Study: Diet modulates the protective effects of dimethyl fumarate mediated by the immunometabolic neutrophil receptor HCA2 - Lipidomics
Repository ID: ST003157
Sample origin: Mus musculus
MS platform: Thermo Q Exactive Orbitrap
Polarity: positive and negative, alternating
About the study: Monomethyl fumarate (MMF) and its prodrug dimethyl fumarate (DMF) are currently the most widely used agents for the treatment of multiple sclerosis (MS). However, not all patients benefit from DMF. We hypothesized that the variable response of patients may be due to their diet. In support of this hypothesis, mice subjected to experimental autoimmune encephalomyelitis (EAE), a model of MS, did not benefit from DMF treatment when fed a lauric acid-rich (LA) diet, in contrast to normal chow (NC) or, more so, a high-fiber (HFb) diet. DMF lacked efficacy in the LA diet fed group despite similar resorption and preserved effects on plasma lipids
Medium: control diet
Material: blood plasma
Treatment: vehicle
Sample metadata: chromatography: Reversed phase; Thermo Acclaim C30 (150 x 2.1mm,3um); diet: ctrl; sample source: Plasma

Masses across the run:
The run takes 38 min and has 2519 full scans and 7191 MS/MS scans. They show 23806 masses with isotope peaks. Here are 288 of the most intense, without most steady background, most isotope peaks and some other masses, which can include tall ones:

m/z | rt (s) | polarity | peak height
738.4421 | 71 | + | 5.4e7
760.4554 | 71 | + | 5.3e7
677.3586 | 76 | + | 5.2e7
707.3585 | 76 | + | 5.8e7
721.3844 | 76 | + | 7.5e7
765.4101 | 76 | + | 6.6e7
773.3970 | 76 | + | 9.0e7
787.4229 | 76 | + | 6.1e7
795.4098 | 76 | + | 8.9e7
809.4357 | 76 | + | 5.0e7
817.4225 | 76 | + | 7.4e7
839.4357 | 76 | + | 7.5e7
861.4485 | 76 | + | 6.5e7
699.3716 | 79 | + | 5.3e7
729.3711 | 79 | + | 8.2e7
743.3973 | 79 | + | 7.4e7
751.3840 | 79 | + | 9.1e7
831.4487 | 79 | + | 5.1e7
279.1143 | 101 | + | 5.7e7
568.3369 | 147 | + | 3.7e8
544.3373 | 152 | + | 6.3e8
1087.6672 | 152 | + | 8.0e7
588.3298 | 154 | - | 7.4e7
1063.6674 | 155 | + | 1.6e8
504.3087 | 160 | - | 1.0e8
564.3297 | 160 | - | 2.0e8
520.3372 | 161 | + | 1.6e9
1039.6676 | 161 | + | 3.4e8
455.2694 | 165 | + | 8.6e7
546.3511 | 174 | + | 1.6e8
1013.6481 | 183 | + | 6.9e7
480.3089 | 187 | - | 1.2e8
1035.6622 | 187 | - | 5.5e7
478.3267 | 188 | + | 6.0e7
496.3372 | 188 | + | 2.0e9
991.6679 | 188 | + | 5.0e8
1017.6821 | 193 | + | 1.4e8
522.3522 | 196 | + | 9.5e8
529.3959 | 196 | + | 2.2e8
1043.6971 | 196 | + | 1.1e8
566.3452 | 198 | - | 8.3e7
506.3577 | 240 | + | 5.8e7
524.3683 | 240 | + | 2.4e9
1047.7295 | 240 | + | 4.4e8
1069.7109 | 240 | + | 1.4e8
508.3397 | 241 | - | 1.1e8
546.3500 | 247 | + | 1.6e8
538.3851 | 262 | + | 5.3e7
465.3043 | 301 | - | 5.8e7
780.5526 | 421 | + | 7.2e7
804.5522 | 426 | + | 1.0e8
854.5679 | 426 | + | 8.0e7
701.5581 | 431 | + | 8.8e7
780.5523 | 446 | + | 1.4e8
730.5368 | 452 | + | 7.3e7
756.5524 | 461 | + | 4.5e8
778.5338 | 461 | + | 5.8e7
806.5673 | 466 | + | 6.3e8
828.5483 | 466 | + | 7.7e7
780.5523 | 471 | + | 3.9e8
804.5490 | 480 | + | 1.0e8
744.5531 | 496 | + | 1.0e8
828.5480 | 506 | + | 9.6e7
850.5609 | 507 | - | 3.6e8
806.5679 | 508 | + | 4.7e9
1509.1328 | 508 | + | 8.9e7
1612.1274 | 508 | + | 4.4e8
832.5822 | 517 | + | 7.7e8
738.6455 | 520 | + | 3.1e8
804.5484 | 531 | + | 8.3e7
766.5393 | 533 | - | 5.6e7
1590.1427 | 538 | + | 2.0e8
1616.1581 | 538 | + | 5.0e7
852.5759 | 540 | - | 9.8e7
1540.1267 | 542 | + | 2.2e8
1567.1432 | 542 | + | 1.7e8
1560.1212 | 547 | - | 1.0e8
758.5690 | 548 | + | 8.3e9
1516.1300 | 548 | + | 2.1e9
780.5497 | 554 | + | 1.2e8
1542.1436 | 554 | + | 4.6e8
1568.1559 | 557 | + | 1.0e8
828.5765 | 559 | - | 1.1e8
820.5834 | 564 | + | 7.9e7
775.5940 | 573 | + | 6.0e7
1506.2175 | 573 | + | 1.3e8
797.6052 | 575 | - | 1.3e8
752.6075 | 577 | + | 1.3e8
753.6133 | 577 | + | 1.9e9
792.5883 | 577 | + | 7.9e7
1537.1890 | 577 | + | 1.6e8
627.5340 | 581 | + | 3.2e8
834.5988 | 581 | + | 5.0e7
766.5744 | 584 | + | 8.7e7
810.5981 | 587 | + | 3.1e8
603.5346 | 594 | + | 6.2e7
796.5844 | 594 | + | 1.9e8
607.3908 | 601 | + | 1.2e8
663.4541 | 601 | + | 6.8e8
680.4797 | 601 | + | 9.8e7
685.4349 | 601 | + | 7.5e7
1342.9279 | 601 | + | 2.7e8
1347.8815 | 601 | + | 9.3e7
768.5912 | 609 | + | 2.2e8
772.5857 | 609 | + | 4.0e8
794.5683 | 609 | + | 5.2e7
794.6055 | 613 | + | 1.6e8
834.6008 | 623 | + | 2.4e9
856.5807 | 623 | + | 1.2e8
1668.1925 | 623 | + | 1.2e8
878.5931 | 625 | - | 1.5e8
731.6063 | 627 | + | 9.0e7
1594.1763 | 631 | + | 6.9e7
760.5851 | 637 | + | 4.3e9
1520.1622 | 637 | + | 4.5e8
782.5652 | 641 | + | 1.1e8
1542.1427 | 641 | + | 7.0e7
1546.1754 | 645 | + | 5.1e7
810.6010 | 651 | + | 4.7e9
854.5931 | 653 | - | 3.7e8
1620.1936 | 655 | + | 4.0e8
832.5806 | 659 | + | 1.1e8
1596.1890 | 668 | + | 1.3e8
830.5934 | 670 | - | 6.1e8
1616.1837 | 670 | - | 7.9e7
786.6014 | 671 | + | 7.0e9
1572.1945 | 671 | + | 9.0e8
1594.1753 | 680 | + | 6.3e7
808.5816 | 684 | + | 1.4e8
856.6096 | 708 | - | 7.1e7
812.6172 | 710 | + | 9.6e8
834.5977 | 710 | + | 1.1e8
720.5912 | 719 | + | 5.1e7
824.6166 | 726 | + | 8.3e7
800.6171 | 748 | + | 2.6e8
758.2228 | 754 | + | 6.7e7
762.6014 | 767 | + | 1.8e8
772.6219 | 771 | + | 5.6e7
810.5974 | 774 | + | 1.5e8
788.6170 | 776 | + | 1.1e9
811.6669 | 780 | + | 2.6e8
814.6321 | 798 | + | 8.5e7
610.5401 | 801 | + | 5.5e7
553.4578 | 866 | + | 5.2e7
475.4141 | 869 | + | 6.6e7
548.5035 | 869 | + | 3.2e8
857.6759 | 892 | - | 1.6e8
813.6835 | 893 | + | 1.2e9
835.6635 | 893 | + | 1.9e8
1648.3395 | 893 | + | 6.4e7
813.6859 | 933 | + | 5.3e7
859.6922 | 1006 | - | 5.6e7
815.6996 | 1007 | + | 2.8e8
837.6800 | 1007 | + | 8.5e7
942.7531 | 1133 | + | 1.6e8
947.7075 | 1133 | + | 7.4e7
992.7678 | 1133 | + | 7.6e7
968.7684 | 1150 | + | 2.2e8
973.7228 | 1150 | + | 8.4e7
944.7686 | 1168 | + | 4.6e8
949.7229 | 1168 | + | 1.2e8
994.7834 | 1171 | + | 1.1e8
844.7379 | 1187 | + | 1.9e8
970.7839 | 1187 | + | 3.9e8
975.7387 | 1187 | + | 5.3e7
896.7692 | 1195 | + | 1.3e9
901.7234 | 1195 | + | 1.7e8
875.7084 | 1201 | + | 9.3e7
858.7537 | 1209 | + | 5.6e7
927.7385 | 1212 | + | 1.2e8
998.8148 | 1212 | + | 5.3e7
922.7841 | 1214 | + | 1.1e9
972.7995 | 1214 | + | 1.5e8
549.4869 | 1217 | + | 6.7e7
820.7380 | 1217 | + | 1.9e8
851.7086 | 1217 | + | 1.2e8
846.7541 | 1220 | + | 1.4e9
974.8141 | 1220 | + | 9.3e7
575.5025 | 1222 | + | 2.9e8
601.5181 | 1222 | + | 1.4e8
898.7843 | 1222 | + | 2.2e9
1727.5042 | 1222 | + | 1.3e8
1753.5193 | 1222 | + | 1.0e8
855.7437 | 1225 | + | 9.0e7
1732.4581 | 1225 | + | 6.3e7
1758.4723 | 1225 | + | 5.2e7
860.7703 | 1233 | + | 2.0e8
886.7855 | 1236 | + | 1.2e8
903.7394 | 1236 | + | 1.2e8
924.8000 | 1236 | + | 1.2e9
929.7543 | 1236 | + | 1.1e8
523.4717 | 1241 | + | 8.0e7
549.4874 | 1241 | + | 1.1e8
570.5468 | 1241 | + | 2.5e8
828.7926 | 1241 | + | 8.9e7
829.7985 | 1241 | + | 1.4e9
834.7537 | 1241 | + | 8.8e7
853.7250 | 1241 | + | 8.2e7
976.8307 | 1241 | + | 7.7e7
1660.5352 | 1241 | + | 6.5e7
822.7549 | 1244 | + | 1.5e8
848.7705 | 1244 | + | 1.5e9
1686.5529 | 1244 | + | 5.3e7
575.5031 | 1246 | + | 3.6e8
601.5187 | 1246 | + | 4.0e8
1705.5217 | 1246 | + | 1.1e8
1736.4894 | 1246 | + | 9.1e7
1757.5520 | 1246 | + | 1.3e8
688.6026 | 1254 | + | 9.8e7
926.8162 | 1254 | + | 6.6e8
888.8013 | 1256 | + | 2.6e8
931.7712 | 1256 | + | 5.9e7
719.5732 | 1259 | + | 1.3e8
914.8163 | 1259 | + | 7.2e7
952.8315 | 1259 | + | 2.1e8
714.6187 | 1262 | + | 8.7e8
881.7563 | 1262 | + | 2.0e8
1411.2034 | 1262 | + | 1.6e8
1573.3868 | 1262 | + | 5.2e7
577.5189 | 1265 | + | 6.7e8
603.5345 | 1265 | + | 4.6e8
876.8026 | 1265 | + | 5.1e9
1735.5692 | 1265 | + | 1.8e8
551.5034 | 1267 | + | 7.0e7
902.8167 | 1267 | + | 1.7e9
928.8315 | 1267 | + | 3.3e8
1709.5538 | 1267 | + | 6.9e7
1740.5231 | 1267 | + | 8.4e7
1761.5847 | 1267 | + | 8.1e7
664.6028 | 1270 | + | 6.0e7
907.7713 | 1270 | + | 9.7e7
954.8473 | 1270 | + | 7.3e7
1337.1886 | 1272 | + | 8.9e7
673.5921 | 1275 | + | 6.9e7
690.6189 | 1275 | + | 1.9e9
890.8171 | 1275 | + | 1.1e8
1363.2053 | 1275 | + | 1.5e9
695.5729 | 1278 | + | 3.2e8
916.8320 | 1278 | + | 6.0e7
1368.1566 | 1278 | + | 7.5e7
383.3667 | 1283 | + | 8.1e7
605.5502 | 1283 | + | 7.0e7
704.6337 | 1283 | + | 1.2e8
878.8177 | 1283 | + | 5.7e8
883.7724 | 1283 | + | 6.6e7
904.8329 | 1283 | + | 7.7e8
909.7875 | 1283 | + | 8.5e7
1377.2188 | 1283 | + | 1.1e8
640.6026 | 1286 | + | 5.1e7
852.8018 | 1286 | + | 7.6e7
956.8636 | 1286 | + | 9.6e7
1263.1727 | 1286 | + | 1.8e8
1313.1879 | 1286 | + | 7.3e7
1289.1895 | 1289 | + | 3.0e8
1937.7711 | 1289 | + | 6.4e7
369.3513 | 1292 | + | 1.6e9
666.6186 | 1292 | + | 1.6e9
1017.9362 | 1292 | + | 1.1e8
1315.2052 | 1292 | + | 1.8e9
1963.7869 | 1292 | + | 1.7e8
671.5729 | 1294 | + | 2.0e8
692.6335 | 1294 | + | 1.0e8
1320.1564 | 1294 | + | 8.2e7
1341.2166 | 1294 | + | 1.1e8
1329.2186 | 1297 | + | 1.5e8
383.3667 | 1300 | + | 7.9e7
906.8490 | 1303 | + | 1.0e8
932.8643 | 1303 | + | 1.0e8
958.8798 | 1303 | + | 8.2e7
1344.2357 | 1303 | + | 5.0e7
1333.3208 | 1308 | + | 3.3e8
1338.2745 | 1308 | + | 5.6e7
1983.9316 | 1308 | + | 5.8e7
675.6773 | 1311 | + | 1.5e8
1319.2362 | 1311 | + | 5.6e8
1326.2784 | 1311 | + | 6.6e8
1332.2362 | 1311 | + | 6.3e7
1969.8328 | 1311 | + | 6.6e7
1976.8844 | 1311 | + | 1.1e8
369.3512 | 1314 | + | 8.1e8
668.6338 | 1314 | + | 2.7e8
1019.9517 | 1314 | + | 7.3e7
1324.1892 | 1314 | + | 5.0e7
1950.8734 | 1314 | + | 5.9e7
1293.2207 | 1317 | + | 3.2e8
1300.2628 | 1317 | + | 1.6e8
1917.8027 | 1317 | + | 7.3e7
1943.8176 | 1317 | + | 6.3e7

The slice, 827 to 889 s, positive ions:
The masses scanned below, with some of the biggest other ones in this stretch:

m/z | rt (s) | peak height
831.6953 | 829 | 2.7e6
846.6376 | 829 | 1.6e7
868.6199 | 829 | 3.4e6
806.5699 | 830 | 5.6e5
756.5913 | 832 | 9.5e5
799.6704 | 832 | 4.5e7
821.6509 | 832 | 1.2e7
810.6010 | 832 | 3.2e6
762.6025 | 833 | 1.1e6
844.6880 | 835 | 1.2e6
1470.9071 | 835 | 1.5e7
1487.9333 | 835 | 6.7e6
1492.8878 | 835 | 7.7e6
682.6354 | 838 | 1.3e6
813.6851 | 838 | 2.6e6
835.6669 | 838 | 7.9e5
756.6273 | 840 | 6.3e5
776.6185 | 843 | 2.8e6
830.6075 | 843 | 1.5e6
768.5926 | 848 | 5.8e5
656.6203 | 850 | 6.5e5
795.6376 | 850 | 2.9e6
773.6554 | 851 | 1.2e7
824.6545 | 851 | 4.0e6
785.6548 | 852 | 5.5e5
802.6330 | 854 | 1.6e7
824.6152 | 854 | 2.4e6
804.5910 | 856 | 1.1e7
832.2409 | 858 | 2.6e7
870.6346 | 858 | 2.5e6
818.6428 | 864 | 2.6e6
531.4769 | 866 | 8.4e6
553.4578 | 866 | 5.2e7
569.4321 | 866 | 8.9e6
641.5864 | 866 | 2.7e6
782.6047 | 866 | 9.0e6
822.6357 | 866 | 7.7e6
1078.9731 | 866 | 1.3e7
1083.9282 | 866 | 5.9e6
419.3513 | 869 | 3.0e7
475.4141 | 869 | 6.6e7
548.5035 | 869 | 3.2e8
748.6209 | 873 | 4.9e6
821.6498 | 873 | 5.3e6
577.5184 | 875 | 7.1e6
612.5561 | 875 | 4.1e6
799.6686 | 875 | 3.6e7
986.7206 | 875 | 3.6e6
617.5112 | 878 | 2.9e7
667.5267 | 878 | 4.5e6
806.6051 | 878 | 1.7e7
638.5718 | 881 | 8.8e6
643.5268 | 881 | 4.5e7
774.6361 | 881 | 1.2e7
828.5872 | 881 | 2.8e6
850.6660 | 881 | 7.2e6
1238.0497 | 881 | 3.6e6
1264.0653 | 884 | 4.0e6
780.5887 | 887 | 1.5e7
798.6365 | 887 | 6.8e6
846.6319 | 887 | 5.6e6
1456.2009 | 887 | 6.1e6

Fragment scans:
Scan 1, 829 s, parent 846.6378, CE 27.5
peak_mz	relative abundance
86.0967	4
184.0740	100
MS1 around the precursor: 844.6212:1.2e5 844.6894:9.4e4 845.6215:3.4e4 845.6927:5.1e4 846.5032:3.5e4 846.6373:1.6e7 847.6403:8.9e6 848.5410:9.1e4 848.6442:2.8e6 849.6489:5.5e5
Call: C50H89NO7P+; most likely C50H88NO7P as [M+H]+. No structure assigned. Likely class: Glycerophospholipids.
Peaks: 184.0740 C5H15NO4P+ | 86.0967 C5H12N+

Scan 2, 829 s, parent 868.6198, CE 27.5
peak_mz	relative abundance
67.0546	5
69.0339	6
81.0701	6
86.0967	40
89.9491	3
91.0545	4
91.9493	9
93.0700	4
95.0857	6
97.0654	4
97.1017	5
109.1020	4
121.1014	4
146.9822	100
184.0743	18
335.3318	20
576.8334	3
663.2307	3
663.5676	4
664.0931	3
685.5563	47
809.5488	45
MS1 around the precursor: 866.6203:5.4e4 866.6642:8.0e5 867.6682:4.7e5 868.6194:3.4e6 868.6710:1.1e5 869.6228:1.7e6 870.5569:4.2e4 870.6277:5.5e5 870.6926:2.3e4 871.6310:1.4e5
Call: Elutes with scan 1, and together they fit one molecule, C50H88NO7P, as [M+H]+ there and [M+Na]+ here. [M+Na]+ of PC O-42:7, C50H88NO7P. This ion alone may not settle the call.
Peaks: 809.5488 C47H79NaO7P+ loss of C3H9N | 146.9822 C2H5NaO4P+ | 109.1020 C8H13+ | 97.1017 C7H13+ | 97.0654 C6H9O+ | 95.0857 C7H11+ | 93.0700 C7H9+ | 86.0967 C5H12N+ | 81.0701 C6H9+ | 69.0339 C4H5O+ | 67.0546 C5H7+

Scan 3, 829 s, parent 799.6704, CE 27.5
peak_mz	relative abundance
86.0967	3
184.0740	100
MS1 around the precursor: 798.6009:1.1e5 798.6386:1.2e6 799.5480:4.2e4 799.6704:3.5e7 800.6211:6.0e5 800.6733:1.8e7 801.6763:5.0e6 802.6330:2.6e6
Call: [M+H]+ of SM 41:2;O2, C46H91N2O6P.
Peaks: 184.0740 C5H15NO4P+

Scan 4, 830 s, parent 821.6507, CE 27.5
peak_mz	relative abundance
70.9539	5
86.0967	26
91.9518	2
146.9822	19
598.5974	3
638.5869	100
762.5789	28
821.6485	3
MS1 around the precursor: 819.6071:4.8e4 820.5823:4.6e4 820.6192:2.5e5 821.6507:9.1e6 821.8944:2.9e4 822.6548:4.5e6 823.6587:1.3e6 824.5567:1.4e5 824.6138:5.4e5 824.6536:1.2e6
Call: Appears at about the same time as scan 3, and together they fit one molecule, C46H91N2O6P, as [M+H]+ there and [M+Na]+ here. The ion is then C46H91N2NaO6P+.
Peaks: 821.6485 C46H91N2NaO6P+ (precursor) | 762.5789 C43H82NNaO6P+ loss of C3H9N | 146.9822 C2H5NaO4P+ | 86.0967 C5H12N+

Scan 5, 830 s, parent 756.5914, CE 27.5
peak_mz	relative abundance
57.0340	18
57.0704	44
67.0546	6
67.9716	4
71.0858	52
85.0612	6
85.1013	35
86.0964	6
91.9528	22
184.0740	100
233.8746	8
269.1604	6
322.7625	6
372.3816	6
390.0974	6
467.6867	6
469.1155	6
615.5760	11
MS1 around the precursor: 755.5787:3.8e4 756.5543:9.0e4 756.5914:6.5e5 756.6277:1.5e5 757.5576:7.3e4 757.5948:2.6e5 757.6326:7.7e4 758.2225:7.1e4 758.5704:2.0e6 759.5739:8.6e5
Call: Composition C43H83NO7P+; not identified further.
Peaks: 615.5760 C41H75O3+ | 184.0740 C5H15NO4P+ | 86.0964 C5H12N+ | 85.1013 C6H13+ | 71.0858 C5H11+ | 67.0546 C5H7+ | 57.0704 C4H9+ | 57.0340 C3H5O+

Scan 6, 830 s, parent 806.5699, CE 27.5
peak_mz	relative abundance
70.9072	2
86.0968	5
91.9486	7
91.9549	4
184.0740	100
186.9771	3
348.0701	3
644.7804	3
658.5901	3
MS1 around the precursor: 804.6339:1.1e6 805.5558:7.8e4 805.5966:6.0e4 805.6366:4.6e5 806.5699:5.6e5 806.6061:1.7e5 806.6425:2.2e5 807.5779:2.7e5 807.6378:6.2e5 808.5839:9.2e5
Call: Fragments are those of a phosphatidylcholine. Mass fits PC 38:6, C46H80NO8P, as [M+H]+.
Peaks: 184.0740 C5H15NO4P+ | 86.0968 C5H12N+

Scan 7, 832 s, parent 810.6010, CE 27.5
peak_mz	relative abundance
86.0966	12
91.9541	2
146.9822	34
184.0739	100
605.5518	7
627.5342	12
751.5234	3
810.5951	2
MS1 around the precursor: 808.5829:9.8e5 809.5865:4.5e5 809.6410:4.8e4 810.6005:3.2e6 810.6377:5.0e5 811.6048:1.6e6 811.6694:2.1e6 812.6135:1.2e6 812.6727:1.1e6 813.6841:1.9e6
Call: Composition C44H86NNaO8P+; not identified further.
Peaks: 810.5951 C44H86NNaO8P+ (precursor) | 146.9822 C2H5NaO4P+ | 86.0966 C5H12N+

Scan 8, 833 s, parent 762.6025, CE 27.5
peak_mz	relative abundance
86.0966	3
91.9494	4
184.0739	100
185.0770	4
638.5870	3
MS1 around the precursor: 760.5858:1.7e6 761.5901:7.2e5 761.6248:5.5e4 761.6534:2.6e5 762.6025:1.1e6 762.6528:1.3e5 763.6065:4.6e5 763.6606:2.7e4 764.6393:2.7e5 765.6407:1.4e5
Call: PC 34:0, C42H84NO8P, [M+H]+; phosphatidylcholine by its class-specific fragments. Sum composition; the individual chains are not resolved.
Peaks: 184.0739 C5H15NO4P+

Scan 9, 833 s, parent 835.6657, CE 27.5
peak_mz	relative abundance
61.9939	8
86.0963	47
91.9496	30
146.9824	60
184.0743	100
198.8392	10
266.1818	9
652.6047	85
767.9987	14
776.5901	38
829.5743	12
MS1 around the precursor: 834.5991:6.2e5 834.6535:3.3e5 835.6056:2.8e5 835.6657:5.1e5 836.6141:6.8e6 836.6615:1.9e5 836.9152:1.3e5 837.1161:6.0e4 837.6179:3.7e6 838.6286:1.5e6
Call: Composition C47H93N2NaO6P+; not identified further.
Peaks: 776.5901 C44H84NNaO6P+ loss of C3H9N | 146.9824 C2H5NaO4P+ | 86.0963 C5H12N+

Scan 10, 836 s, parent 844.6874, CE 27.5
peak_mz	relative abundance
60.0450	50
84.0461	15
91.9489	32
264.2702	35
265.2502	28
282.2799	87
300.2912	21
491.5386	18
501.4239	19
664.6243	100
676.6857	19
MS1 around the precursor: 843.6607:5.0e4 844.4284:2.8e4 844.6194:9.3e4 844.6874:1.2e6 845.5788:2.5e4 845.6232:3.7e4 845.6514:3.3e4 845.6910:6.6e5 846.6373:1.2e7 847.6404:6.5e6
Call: C48H94NO10+; most likely C48H93NO10 as [M+H]+. No structure assigned.
Peaks: 664.6243 C42H82NO4+ | 300.2912 C18H38NO2+ | 282.2799 C18H36NO+ | 264.2702 C18H34N+ | 60.0450 C2H6NO+

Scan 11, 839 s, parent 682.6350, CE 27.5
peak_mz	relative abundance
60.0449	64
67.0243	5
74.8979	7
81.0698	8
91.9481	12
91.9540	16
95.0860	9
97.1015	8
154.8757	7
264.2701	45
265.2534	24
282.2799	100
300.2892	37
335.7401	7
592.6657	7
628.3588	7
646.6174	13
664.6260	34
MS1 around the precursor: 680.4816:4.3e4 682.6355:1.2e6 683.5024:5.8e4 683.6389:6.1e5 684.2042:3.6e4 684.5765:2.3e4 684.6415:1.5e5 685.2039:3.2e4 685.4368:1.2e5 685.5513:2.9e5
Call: C42H84NO5+; most likely C42H83NO5 as [M+H]+. No structure assigned.
Peaks: 664.6260 C42H82NO4+ loss of H2O | 646.6174 C42H80NO3+ loss of 2 H2O | 300.2892 C18H38NO2+ | 282.2799 C18H36NO+ | 265.2534 C18H33O+ | 264.2701 C18H34N+ | 97.1015 C7H13+ | 95.0860 C7H11+ | 81.0698 C6H9+ | 60.0449 C2H6NO+

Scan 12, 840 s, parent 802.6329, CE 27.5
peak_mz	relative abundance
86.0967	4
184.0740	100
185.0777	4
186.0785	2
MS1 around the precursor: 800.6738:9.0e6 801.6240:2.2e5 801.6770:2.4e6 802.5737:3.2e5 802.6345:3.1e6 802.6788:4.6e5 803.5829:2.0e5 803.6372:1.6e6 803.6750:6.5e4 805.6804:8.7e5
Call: Lipid: PC 37:1 (C45H88NO8P, [M+H]+).
Peaks: 184.0740 C5H15NO4P+

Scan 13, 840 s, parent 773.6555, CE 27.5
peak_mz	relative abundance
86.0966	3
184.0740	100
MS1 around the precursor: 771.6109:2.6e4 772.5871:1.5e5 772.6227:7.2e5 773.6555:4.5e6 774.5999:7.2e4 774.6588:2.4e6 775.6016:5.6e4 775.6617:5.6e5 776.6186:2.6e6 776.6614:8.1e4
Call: [M+H]+ of SM 39:1;O2, C44H89N2O6P.
Peaks: 184.0740 C5H15NO4P+

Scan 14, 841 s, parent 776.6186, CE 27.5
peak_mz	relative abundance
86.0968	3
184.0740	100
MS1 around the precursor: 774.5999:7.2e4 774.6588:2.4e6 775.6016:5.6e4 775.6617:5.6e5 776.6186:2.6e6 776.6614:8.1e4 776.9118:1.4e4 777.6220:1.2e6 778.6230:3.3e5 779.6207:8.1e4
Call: Lipid: PC 35:0 (C43H86NO8P, [M+H]+).
Peaks: 184.0740 C5H15NO4P+

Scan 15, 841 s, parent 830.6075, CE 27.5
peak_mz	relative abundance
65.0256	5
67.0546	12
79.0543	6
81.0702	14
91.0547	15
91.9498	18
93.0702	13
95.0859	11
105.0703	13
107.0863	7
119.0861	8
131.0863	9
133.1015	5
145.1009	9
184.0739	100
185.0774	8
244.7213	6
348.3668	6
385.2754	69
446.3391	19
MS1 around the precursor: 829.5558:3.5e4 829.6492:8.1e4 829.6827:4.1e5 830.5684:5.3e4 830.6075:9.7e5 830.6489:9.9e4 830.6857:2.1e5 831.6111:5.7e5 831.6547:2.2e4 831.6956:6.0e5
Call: Composition C49H85NO7P+; not identified further. Likely class: Glycerophospholipids.
Peaks: 446.3391 C24H49NO4P+ | 184.0739 C5H15NO4P+ | 145.1009 C11H13+ | 133.1015 C10H13+ | 131.0863 C10H11+ | 119.0861 C9H11+ | 107.0863 C8H11+ | 105.0703 C8H9+ | 95.0859 C7H11+ | 93.0702 C7H9+ | 91.0547 C7H7+ | 81.0702 C6H9+ | 79.0543 C6H7+ | 67.0546 C5H7+

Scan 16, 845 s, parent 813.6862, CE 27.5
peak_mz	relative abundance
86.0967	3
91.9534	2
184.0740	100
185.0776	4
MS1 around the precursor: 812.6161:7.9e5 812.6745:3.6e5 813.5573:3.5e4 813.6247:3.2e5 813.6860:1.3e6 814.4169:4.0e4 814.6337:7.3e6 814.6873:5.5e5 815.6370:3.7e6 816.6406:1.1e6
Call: Lipid: SM 42:2;O2 (C47H93N2O6P, [M+H]+).
Peaks: 184.0740 C5H15NO4P+

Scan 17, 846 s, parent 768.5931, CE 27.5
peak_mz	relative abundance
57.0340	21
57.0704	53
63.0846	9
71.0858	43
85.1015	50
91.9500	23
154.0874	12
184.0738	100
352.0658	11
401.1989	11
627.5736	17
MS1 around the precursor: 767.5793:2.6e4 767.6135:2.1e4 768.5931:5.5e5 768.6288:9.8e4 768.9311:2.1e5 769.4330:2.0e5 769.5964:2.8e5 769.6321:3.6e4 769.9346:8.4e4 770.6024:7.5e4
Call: The ion is best explained as C44H83NO7P+.
Peaks: 627.5736 C42H75O3+ | 184.0738 C5H15NO4P+ | 154.0874 C8H12NO2+ | 85.1015 C6H13+ | 71.0858 C5H11+ | 57.0704 C4H9+ | 57.0340 C3H5O+

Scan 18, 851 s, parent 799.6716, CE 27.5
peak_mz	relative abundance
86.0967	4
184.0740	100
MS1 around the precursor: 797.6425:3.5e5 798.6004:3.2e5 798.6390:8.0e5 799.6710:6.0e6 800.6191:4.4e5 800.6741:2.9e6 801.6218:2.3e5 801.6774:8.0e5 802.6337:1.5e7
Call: SM 41:2;O2, C46H91N2O6P, [M+H]+; sphingomyelin by its class-specific fragments.
Peaks: 184.0740 C5H15NO4P+

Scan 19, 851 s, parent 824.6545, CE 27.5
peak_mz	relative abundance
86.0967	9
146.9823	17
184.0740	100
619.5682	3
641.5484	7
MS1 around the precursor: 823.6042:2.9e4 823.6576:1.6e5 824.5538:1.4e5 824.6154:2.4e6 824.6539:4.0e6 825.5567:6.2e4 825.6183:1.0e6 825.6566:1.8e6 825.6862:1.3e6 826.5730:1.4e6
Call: [M+H]+ of PC O-40:4, C48H90NO7P.
Peaks: 641.5484 C42H73O4+ | 184.0740 C5H15NO4P+ | 86.0967 C5H12N+

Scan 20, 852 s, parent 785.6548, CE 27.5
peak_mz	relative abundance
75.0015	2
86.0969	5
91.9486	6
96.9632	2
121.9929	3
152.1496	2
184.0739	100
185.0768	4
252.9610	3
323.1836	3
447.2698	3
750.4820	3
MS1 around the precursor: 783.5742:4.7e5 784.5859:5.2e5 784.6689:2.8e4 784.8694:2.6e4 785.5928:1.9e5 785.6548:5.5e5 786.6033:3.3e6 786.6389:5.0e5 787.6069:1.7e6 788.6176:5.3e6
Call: SM 40:2;O2, C45H89N2O6P, [M+H]+; sphingomyelin by its class-specific fragments.
Peaks: 184.0739 C5H15NO4P+ | 86.0969 C5H12N+

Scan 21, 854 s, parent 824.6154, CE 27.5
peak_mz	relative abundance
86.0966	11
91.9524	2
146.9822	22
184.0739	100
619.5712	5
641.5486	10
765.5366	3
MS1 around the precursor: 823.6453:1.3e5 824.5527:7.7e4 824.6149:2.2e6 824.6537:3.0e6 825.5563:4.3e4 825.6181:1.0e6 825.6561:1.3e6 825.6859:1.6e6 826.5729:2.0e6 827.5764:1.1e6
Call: This mass peaks at the same time as that of scan 12, and together they fit one molecule, C45H88NO8P, as [M+H]+ there and [M+Na]+ here. Without that clue: C47H87NO8P+; most likely C47H86NO8P as [M+H]+. No structure assigned.
Peaks: 184.0739 C5H15NO4P+ | 86.0966 C5H12N+

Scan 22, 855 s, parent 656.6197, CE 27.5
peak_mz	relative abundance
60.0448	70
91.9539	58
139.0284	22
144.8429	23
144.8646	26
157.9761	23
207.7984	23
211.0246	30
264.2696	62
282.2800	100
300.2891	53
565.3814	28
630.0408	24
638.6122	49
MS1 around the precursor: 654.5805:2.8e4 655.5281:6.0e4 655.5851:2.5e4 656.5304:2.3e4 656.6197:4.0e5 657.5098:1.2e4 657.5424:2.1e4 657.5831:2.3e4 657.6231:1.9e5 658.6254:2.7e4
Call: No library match. Ranked ion formulas (unconfirmed): C40H82NO5+ 0.91. Top candidate: [M+H]+ of C40H81NO5. Under C40H82NO5+: assigned product ions: 638.6122 C40H80NO4+, 300.2891 C18H38NO2+, 282.2800 C18H36NO+, 264.2696 C18H34N+, 60.0448 C2H6NO+. Mass differences fit H2O to 638.6122.

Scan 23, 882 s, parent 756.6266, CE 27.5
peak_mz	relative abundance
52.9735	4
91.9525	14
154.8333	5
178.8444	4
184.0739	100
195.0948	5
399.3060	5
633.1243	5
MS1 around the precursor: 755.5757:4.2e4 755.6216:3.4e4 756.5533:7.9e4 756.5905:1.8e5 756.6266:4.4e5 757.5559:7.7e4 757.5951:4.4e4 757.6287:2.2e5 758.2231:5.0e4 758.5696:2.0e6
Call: C44H87NO6P+; most likely C44H86NO6P as [M+H]+. No structure assigned.
Peaks: 184.0739 C5H15NO4P+

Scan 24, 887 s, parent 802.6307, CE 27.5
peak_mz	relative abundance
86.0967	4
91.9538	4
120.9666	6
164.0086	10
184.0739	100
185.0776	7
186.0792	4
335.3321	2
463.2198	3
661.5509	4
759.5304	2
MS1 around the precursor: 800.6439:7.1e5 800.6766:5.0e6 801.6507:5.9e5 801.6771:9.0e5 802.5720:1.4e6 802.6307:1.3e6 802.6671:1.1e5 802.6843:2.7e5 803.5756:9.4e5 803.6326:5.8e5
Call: C45H89NO8P+; most likely C45H88NO8P as [M+H]+. No structure assigned. Likely class: Glycerophospholipids.
Peaks: 184.0739 C5H15NO4P+

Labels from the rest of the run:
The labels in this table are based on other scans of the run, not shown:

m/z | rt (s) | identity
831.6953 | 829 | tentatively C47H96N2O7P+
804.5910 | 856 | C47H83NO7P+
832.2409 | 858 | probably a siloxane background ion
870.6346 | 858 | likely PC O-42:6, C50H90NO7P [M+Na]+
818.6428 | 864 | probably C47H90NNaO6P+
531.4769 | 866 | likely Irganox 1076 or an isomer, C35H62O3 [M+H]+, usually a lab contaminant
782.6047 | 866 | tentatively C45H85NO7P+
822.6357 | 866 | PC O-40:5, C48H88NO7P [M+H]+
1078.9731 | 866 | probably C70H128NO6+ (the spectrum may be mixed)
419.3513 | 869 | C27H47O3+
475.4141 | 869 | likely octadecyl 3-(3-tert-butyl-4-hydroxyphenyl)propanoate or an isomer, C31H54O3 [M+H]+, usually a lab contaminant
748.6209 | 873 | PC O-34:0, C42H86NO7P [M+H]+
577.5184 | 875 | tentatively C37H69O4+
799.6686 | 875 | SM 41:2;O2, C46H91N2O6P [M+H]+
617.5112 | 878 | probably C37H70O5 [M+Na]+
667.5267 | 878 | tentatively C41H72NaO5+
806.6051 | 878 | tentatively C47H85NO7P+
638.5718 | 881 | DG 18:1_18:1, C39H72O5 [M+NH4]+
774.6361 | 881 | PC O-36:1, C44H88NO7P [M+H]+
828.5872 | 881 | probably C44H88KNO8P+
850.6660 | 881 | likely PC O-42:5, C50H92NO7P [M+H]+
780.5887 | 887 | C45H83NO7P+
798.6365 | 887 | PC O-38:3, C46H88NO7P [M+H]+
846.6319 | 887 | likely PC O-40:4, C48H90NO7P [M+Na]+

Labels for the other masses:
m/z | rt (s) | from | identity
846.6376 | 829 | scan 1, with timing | probably [M+H]+ of the molecule that gives 868.6199 (likely PC O-42:7)
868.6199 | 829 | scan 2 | likely PC O-42:7, C50H88NO7P [M+Na]+
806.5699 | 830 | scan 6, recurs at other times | PC 38:6, C46H80NO8P [M+H]+ (perhaps background, or a peak's tail)
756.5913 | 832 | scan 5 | C43H83NO7P+
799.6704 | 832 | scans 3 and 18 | SM 41:2;O2, C46H91N2O6P [M+H]+
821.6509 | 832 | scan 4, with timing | probably [M+Na]+ of the molecule that gives 799.6704 (SM 41:2;O2)
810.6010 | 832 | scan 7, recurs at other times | C44H86NNaO8P+ (perhaps background, or a peak's tail)
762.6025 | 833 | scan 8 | PC 34:0, C42H84NO8P [M+H]+
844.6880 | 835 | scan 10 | probably C48H93NO10 [M+H]+
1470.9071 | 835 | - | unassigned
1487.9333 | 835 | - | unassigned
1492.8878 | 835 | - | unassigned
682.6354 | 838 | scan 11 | probably C42H83NO5 [M+H]+
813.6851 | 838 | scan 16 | SM 42:2;O2, C47H93N2O6P [M+H]+
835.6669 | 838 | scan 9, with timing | probably [M+Na]+ of the molecule that gives 813.6851 (SM 42:2;O2)
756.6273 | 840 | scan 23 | probably C44H86NO6P [M+H]+
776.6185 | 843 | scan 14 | PC 35:0, C43H86NO8P [M+H]+
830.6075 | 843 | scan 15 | C49H85NO7P+
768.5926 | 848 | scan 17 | C44H83NO7P+
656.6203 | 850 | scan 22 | unassigned
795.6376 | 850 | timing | probably [M+Na]+ of the molecule that gives 773.6554 (SM 39:1;O2)
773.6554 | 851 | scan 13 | SM 39:1;O2, C44H89N2O6P [M+H]+
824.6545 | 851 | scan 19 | PC O-40:4, C48H90NO7P [M+H]+
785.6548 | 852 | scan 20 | SM 40:2;O2, C45H89N2O6P [M+H]+
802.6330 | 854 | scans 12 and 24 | PC 37:1, C45H88NO8P [M+H]+
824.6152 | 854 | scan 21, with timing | probably C47H86NO8P [M+H]+, though it may just be [M+Na]+ of the molecule that gives 802.6330 (PC 37:1)
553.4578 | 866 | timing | probably [M+Na]+ of the molecule that gives 531.4769 (likely Irganox 1076 or an isomer), usually a lab contaminant
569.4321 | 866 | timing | probably [M+K]+ of the molecule that gives 531.4769 (likely Irganox 1076 or an isomer), usually a lab contaminant
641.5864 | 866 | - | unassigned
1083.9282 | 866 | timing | probably [2M+Na]+ of the molecule that gives 531.4769 (likely Irganox 1076 or an isomer), usually a lab contaminant
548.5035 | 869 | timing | probably [M+NH4]+ of the molecule that gives 531.4769 (likely Irganox 1076 or an isomer), usually a lab contaminant
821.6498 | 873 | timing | probably [M+Na]+ of the molecule that gives 799.6686 (SM 41:2;O2)
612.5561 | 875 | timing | probably [M+NH4]+ of the molecule that gives 617.5112 (C37H70O5)
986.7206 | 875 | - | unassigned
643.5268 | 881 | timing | probably [M+Na]+ of the molecule that gives 638.5718 (DG 18:1_18:1)
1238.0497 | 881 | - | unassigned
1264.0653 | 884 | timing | probably [2M+Na]+ of the molecule that gives 638.5718 (DG 18:1_18:1)
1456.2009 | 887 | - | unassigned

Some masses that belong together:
- At 829 s, 2 masses probably come from one molecule, likely PC O-42:7 (C50H88NO7P): 868.6199 [M+Na]+ and 846.6376 [M+H]+.
- At 832 s, 2 masses probably come from one molecule, SM 41:2;O2 (C46H91N2O6P): 799.6704 [M+H]+ and 821.6509 [M+Na]+.
- At 838 s, 2 masses probably come from one molecule, SM 42:2;O2 (C47H93N2O6P): 813.6851 [M+H]+ and 835.6669 [M+Na]+.
- At 851 s, 2 masses probably come from one molecule, SM 39:1;O2 (C44H89N2O6P): 773.6554 [M+H]+ and 795.6376 [M+Na]+.
- At 866 s, 5 masses probably come from one molecule, likely Irganox 1076 or an isomer (C35H62O3), usually a lab contaminant: 531.4769 [M+H]+, 553.4578 [M+Na]+, 548.5035 [M+NH4]+, 569.4321 [M+K]+ and 1083.9282 [2M+Na]+.
- At 875 s, 2 masses probably come from one molecule, SM 41:2;O2 (C46H91N2O6P): 799.6686 [M+H]+ and 821.6498 [M+Na]+.
- At 878 s, 2 masses probably come from one molecule, C37H70O5: 617.5112 [M+Na]+ and 612.5561 [M+NH4]+.
- At 881 s, 3 masses probably come from one molecule, DG 18:1_18:1 (C39H72O5): 638.5718 [M+NH4]+, 643.5268 [M+Na]+ and 1264.0653 [2M+Na]+.